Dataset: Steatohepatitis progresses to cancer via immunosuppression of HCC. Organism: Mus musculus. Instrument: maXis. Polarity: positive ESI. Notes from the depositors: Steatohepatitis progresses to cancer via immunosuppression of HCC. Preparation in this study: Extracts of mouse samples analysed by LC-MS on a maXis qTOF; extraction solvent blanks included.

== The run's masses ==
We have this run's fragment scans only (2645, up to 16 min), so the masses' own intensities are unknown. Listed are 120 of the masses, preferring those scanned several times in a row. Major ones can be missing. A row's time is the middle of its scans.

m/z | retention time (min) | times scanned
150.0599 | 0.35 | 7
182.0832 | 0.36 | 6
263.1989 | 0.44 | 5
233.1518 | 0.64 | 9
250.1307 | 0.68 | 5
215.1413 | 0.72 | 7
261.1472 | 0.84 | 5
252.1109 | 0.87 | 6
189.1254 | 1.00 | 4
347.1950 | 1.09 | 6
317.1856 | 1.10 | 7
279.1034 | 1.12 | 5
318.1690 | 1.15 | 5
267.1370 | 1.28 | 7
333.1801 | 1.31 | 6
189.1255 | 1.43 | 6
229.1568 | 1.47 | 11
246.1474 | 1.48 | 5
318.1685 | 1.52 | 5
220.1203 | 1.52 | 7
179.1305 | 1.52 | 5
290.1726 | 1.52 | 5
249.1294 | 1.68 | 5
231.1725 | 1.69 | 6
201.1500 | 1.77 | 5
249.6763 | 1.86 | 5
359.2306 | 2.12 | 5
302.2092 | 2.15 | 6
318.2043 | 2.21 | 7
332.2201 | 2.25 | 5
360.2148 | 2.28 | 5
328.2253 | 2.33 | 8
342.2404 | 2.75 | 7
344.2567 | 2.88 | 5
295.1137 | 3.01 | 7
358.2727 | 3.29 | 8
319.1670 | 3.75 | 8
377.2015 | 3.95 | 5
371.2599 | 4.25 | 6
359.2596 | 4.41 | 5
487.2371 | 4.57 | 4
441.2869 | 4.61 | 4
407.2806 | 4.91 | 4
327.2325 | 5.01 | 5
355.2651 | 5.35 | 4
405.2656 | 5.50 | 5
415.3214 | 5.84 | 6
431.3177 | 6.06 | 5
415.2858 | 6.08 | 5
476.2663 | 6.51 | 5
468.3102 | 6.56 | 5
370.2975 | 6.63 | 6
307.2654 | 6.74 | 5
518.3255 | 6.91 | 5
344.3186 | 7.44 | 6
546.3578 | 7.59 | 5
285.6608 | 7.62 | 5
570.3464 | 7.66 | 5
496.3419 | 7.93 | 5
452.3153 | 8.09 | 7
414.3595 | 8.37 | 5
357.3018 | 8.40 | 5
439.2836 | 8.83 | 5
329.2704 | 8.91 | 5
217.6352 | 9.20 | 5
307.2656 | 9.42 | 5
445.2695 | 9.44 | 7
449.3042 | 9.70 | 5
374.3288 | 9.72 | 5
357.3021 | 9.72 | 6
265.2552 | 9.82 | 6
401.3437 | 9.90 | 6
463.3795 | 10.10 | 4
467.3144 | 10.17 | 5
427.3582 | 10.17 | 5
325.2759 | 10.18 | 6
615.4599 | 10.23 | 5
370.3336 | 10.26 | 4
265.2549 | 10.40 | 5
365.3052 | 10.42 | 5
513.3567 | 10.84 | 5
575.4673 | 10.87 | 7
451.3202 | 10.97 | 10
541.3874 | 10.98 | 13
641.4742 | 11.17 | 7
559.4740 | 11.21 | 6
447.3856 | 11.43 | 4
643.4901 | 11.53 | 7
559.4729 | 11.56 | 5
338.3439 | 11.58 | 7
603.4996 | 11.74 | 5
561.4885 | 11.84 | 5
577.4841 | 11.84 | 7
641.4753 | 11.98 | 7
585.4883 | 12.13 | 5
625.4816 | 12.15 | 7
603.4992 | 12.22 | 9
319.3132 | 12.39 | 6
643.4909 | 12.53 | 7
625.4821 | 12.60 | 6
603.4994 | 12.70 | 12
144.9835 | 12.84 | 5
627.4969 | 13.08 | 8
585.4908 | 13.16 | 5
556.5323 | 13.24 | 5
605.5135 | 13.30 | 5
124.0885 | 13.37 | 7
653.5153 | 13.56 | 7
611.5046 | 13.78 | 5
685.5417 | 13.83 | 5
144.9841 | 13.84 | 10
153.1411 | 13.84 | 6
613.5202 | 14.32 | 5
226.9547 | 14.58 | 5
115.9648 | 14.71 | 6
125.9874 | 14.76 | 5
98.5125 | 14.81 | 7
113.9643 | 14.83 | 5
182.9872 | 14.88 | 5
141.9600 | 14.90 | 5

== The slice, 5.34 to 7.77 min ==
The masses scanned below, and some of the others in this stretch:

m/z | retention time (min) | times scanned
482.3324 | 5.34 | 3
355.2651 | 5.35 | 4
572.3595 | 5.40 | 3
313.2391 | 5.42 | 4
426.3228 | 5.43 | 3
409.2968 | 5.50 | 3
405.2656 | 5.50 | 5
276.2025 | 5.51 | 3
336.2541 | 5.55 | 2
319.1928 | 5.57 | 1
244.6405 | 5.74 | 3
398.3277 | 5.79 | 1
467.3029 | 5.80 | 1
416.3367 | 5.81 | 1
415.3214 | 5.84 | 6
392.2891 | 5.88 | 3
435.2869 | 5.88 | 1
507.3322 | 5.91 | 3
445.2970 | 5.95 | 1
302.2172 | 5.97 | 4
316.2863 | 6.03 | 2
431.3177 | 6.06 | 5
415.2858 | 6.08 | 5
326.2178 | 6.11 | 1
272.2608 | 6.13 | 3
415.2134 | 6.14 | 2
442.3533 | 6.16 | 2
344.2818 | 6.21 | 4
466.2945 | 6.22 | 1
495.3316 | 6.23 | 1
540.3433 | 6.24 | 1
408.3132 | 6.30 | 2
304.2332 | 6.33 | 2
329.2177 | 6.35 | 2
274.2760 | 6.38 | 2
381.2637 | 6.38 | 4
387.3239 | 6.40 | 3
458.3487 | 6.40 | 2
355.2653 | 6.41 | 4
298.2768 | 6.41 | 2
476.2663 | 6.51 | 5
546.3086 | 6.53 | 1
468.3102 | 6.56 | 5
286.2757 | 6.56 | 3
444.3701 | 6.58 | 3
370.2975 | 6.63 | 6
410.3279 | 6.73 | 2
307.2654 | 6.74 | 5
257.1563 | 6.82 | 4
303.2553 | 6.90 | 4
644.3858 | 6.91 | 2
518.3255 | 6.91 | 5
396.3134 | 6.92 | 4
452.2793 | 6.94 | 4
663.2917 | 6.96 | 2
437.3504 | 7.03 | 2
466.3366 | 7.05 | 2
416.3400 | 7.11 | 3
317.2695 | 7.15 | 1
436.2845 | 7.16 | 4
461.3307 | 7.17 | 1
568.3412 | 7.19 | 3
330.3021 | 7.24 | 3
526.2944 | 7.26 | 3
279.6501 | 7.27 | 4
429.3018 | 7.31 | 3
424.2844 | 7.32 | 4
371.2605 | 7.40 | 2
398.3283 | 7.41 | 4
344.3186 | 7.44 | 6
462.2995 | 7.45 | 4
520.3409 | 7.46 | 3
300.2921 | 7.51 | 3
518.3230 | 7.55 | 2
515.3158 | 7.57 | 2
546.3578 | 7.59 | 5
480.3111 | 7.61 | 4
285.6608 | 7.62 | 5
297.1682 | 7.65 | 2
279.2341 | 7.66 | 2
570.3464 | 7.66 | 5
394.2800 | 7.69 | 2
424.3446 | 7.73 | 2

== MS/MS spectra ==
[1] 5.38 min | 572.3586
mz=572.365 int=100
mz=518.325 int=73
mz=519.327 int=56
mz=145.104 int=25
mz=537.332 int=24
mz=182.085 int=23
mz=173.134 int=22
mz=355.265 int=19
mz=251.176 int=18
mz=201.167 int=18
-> Tentative composition C33H50NO7+. A better scan would help confirm this.
Possible structures for C33H49NO7 [M+H]+ (probability):
- Tyr-CA, CC(CCC(=O)NC(Cc1ccc(O)cc1)C(=O)O)C1CCC2C3C(O)CC4CC(O)CCC4(C)C3CC(O)C12C 10%
- not listed 90%
Peak assignments:
- 173.134 C13H17+
- 201.167 C15H21+
- 355.265 C24H35O2+
- 518.325 C33H44NO4+ loss of 3 H2O
- 572.365 C33H50NO7+ precursor

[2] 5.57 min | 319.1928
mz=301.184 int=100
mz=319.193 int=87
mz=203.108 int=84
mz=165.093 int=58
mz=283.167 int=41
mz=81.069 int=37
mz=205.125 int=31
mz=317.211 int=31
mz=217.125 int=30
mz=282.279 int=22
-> Tentative composition C19H27O4+.
Peak assignments:
- 81.069 C6H9+
- 165.093 C10H13O2+
- 203.108 C13H15O2+
- 205.125 C13H17O2+
- 217.125 C14H17O2+
- 301.184 C19H25O3+ loss of H2O
- 319.193 C19H27O4+ precursor

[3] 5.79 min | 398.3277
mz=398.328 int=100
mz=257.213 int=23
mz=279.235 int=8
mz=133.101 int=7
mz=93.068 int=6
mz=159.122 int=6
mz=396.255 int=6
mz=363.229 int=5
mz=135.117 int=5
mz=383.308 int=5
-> Tentative composition C23H44NO4+.

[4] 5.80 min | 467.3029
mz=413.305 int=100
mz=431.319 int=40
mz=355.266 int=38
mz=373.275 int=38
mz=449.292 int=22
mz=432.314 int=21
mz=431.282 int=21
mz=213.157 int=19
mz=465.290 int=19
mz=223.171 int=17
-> Tentative composition C26H43O7+. The call may need more than this one scan.

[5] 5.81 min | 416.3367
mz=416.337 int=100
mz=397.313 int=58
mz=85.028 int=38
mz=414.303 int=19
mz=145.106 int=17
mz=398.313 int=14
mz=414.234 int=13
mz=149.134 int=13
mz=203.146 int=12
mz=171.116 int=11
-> By mass alone: 149.134 C11H17+. No confident formula. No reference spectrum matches.

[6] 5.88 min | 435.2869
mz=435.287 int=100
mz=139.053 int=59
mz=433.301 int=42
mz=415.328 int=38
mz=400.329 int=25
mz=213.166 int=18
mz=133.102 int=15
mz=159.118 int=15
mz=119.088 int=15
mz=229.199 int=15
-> Tentative composition C27H40NaO3+. This ion alone may not settle the call.

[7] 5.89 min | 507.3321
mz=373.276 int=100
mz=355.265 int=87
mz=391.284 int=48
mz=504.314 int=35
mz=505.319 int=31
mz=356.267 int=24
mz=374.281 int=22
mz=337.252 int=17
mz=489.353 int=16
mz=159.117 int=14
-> Tentative composition C29H47O7+. This ion alone may not settle the call.
Peak assignments:
- 159.117 C12H15+
- 355.265 C24H35O2+
- 373.276 C24H37O3+
- 391.284 C24H39O4+

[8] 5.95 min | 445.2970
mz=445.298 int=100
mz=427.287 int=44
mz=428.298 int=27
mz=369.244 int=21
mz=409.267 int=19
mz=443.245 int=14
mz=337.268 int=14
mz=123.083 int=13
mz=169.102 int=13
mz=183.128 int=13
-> Tentative composition C27H41O5+.
Peak assignments:
- 123.083 C8H11O+
- 169.102 C13H13+
- 369.244 C24H33O3+ loss of C3H8O2
- 427.287 C27H39O4+ loss of H2O
- 445.298 C27H41O5+ precursor

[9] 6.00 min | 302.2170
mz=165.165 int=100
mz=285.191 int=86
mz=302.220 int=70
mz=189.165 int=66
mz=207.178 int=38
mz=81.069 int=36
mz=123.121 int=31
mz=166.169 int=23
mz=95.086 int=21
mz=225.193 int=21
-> The ion is C16H32NO2S+.
Peak assignments:
- 81.069 C6H9+
- 95.086 C7H11+
- 165.165 C12H21+
- 189.165 C14H21+
- 207.178 C14H23O+
- 285.191 C16H29O2S+ loss of NH3
- 302.220 C16H32NO2S+ precursor

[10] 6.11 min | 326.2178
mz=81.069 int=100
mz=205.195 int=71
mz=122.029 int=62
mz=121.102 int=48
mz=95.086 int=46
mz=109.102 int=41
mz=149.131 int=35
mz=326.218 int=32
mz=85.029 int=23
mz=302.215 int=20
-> The ion is C18H32NO2S+.
Possible structures for C18H31NO2S [M+H]+ (probability):
- CC(C)=CCCC(C)=CCCC(C)=CCNC(CS)C(=O)O 38%
- S-farnesylcysteine, CC(C)=CCCC(C)=CCCC(C)=CCSCC(N)C(=O)O 26%
- not listed 36%
Peak assignments:
- 81.069 C6H9+
- 85.029 C4H5O2+
- 95.086 C7H11+
- 109.102 C8H13+
- 121.102 C9H13+
- 122.029 C3H8NO2S+
- 205.195 C15H25+
- 326.218 C18H32NO2S+ precursor

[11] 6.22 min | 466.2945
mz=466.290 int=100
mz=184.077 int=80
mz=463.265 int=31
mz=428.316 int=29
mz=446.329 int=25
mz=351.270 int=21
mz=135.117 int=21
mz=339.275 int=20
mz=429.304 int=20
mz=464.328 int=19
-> lysophosphatidylcholine; LPC 14:1; C22H44NO7P; [M+H]+. The chain is known only by its carbons and double bonds.
Peak assignments:
- 135.117 C10H15+
- 351.270 C18H40O4P+

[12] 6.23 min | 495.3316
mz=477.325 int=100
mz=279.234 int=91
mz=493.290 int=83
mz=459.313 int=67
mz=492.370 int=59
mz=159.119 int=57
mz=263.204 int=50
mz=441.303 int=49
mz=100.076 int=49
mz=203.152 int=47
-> Tentative composition C28H47O7+. A better scan would help confirm this.

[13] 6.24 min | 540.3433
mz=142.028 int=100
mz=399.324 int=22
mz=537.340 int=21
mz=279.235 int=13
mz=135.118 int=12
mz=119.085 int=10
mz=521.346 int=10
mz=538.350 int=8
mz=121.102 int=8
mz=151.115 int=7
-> Neutral losses: C2H8NO4P to 399.324. By mass alone: 121.102 C9H13+. No confident formula. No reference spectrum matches.

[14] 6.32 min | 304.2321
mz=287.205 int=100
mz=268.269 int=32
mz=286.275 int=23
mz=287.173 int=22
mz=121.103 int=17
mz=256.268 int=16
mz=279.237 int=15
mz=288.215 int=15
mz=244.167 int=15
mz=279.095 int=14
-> Neutral losses: NH3 to 287.205. No confident formula. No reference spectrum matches.

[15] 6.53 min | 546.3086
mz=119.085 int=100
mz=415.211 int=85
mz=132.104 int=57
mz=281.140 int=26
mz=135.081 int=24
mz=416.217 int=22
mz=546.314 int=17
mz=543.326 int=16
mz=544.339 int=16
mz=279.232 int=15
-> Tentative formulas, best first: C30H44NO8+ 0.19. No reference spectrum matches.

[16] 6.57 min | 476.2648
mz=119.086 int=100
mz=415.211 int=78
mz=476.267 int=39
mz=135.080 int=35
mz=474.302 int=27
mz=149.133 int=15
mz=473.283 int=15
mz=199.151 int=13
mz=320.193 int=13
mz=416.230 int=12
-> No confident formula. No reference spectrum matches.

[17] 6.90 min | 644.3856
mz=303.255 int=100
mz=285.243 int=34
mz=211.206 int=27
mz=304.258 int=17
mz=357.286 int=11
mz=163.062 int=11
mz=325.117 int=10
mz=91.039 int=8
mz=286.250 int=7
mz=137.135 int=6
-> By mass alone: 137.135 C10H17+, 91.039 C3H7O3+. No confident formula. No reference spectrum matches.

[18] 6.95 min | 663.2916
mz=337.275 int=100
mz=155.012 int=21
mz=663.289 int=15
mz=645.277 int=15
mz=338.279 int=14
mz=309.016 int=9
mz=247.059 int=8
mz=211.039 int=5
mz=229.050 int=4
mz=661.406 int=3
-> Neutral losses: H2O to 645.277. Tentative formulas, best first: C34H44N2NaO10+ 0.30. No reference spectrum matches.

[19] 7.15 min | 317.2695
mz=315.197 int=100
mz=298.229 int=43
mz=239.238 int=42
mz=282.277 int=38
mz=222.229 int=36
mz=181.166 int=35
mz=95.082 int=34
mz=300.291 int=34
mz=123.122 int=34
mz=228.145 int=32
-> The ion is C18H37O4+. A better scan would help confirm this. Much of the strong signal is not assigned to this ion.

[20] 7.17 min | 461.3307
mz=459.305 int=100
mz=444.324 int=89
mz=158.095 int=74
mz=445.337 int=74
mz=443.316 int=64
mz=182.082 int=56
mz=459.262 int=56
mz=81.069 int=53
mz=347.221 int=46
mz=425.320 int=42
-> No confident formula. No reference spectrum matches.

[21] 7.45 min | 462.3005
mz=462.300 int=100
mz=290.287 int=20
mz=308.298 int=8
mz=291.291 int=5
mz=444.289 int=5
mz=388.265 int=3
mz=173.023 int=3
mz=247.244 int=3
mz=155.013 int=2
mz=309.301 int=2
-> Likely the lipid LPE O-18:3 (C23H44NO6P, [M+H]+).
Peak assignments:
- 247.244 C18H31+
- 290.287 C20H36N+
- 308.298 C20H38NO+
- 388.265 C20H39NO4P+ loss of C3H6O2
- 444.289 C23H43NO5P+ loss of H2O
- 462.300 C23H45NO6P+ precursor

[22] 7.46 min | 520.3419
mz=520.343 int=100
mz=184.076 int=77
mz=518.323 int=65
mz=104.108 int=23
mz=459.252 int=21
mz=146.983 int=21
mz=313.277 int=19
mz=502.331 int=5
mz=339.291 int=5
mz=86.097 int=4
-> A weak lead: LPC 18:2, C26H50NO7P, [M+H]+.
Peak assignments:
- 86.097 C5H12N+
- 104.108 C5H14NO+
- 313.277 C19H37O3+
- 339.291 C21H39O3+
- 502.331 C26H49NO6P+ loss of H2O
- 520.343 C26H51NO7P+ precursor

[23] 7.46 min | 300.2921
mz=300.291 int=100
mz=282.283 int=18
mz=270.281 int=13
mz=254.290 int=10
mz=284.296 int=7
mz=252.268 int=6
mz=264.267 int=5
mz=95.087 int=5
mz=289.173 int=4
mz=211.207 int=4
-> The ion is C18H38NO2+.

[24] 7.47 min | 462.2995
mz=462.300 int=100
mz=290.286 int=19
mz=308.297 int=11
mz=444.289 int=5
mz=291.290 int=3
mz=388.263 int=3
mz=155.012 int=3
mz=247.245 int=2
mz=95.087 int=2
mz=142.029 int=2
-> Likely the lipid LPE O-18:3 (C23H44NO6P, [M+H]+).
Peak assignments:
- 95.087 C7H11+
- 247.245 C18H31+
- 290.286 C20H36N+
- 308.297 C20H38NO+
- 388.263 C20H39NO4P+ loss of C3H6O2
- 444.289 C23H43NO5P+ loss of H2O
- 462.300 C23H45NO6P+ precursor

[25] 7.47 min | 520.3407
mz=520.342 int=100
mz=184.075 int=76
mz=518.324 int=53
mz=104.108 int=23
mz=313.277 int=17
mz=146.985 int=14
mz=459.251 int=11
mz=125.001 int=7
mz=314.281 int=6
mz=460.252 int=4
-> A weak lead: LPC 18:2, C26H50NO7P, [M+H]+.
Peak assignments:
- 104.108 C5H14NO+
- 125.001 C2H6O4P+
- 146.985 C4H4O4P+
- 313.277 C19H37O3+
- 520.342 C26H51NO7P+ precursor

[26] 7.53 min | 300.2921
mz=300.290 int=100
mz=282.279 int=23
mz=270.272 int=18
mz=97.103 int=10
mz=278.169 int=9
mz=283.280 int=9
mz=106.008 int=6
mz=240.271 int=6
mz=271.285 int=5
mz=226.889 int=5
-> The ion is C18H38NO2+.

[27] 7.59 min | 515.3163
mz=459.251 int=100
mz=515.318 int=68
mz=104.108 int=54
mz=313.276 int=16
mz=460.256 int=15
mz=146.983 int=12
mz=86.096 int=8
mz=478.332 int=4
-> Neutral losses: C4H8 to 459.251. By mass alone: 104.108 C5H14NO+, 86.096 C5H12N+. Possible markers: 104.108 (choline). No confident formula. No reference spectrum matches.

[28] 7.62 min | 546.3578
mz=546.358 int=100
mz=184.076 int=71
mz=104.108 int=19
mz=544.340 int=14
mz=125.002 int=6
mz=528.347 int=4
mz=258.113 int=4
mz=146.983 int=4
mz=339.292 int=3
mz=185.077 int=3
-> Likely the lipid LPC 20:3 (C28H52NO7P, [M+H]+).
Peak assignments:
- 104.108 C5H14NO+
- 125.002 C2H6O4P+
- 339.292 C21H39O3+
- 528.347 C28H51NO6P+ loss of H2O
- 546.358 C28H53NO7P+ precursor

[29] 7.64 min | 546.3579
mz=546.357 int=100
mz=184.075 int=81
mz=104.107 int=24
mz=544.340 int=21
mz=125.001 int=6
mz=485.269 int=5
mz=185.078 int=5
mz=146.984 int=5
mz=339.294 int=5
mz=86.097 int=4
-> Likely the lipid LPC 20:3 (C28H52NO7P, [M+H]+).
Peak assignments:
- 86.097 C5H12N+
- 104.107 C5H14NO+
- 125.001 C2H6O4P+
- 146.984 C4H4O4P+
- 339.294 C21H39O3+
- 546.357 C28H53NO7P+ precursor

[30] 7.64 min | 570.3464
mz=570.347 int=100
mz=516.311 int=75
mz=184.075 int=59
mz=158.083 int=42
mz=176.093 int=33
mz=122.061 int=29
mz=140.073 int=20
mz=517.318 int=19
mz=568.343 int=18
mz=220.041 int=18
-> Neutral losses: 3 H2O to 516.311. By mass alone: 140.073 C7H10NO2+. No confident formula. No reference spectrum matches.

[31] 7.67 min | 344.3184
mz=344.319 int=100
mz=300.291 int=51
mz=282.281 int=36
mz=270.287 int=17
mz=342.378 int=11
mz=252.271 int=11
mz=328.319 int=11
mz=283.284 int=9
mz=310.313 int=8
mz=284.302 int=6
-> Tentative composition C20H42NO3+.
Peak assignments:
- 252.271 C17H34N+ loss of C3H8O3
- 282.281 C18H36NO+ loss of C2H6O2
- 300.291 C18H38NO2+ loss of C2H4O
- 344.319 C20H42NO3+ precursor

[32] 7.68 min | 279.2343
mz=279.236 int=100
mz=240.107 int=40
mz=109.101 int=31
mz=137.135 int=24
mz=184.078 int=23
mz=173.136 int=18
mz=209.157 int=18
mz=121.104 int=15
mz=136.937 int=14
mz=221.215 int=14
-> Tentative composition C18H31O2+. Much of the strong signal is not assigned to this ion.

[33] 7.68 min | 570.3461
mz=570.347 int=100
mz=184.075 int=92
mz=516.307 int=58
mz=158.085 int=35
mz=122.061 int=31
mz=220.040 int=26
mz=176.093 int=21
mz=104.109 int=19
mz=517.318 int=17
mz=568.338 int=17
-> By mass alone: 104.109 C5H14NO+. Possible markers: 104.109 (choline). No confident formula. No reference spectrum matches.

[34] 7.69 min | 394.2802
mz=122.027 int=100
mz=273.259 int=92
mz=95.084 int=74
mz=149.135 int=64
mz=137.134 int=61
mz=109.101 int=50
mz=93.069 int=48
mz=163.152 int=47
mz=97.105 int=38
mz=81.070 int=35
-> Tentative composition C23H40NO2S+.
Possible structures for C23H39NO2S [M+H]+ (probability):
- S-geranylgeranyl-cysteine, CC(C)=CCCC(C)=CCCC(C)=CCCC(C)=CCSCC(N)C(=O)O 38%
- CC(C)=CCCC(C)=CCCC(C)=CCCC(C)=CCOC(=O)C(N)CS 3%
- not listed 59%
Peak assignments:
- 81.070 C6H9+
- 93.069 C7H9+
- 109.101 C8H13+
- 122.027 C3H8NO2S+
- 137.134 C10H17+
- 149.135 C11H17+
- 273.259 C20H33+

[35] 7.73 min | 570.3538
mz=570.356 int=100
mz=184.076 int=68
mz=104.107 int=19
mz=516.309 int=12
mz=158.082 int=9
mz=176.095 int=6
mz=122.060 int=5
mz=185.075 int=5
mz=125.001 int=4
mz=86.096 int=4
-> C30H53NO7P+; most likely C30H52NO7P as [M+H]+. No structure assigned. Class: Glycerophospholipids. A better scan would help confirm this.
Peak assignments:
- 86.096 C5H12N+
- 104.107 C5H14NO+
- 122.060 C7H8NO+
- 125.001 C2H6O4P+
- 158.082 C7H12NO3+
- 516.309 C26H47NO7P+ loss of C4H6
- 570.356 C30H53NO7P+ precursor

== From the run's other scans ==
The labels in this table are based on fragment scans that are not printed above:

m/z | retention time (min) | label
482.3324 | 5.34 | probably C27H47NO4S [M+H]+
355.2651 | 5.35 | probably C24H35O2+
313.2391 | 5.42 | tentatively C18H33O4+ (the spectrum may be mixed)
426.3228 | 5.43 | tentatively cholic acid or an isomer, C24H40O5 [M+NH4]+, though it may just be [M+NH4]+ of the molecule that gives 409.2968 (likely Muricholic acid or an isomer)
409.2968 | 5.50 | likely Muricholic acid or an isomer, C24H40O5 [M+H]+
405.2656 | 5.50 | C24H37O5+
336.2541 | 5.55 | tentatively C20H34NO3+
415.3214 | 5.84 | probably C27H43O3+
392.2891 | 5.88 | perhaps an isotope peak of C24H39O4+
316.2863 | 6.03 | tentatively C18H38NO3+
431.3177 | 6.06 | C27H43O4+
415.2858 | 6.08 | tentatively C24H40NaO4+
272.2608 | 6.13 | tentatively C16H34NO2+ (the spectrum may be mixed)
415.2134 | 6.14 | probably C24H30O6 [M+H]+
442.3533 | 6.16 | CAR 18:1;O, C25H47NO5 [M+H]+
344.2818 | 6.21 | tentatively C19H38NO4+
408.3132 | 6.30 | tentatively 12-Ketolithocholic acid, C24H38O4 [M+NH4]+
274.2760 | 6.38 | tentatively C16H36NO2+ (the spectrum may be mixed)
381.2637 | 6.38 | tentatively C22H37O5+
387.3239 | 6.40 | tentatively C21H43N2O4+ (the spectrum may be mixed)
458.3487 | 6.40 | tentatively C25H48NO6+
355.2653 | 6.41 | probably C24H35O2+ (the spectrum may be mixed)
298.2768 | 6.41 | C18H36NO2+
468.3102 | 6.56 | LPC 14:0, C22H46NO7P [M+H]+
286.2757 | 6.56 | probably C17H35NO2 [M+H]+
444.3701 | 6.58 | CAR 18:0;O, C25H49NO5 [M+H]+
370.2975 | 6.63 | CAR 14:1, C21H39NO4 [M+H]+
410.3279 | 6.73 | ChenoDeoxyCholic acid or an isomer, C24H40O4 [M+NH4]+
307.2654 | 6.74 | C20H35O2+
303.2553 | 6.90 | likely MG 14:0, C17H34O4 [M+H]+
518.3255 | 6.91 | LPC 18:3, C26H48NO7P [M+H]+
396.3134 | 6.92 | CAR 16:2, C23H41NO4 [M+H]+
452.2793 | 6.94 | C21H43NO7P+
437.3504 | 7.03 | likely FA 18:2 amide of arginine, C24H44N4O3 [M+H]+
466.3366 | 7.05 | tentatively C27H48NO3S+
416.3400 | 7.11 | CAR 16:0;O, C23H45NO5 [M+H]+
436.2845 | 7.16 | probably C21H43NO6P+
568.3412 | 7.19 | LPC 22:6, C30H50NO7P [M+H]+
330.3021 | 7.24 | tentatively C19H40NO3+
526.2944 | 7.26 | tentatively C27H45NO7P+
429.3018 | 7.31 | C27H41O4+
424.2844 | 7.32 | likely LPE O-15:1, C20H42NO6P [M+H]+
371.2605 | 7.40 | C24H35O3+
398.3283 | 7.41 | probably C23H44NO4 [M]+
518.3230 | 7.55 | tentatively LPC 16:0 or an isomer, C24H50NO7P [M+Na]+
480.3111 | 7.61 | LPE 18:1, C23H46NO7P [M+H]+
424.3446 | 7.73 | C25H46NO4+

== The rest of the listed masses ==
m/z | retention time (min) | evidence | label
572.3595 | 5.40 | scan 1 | tentatively C33H50NO7+
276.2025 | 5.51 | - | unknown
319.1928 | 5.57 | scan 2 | tentatively C19H27O4+
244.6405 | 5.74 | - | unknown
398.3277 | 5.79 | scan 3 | tentatively C23H44NO4+
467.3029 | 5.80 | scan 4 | tentatively C26H43O7+
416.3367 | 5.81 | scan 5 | unknown
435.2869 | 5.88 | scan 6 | tentatively C27H40NaO3+
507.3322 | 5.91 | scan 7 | tentatively C29H47O7+
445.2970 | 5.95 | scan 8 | tentatively C27H41O5+
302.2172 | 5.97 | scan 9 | C16H32NO2S+
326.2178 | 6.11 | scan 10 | C18H32NO2S+
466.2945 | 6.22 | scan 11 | LPC 14:1, C22H44NO7P [M+H]+
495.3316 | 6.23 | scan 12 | tentatively C28H47O7+
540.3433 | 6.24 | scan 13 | unknown
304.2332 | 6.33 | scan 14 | unknown
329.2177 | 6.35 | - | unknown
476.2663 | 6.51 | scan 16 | unknown
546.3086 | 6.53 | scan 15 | unknown
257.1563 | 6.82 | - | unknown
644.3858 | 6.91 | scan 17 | unknown
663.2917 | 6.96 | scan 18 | unknown
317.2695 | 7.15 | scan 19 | probably C18H37O4+ (the spectrum may be mixed)
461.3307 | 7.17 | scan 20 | unknown
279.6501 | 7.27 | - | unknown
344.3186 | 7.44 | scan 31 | tentatively C20H42NO3+
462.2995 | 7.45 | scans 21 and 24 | likely LPE O-18:3, C23H44NO6P [M+H]+
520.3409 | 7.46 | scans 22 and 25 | tentatively LPC 18:2, C26H50NO7P [M+H]+
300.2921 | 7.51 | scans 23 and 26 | probably C18H38NO2+
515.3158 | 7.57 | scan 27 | unknown
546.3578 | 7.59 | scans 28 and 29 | likely LPC 20:3, C28H52NO7P [M+H]+
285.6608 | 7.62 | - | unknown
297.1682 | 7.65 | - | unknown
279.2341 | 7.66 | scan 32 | tentatively C18H31O2+ (the spectrum may be mixed)
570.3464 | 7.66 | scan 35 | probably C30H52NO7P [M+H]+
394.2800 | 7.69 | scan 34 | tentatively C23H40NO2S+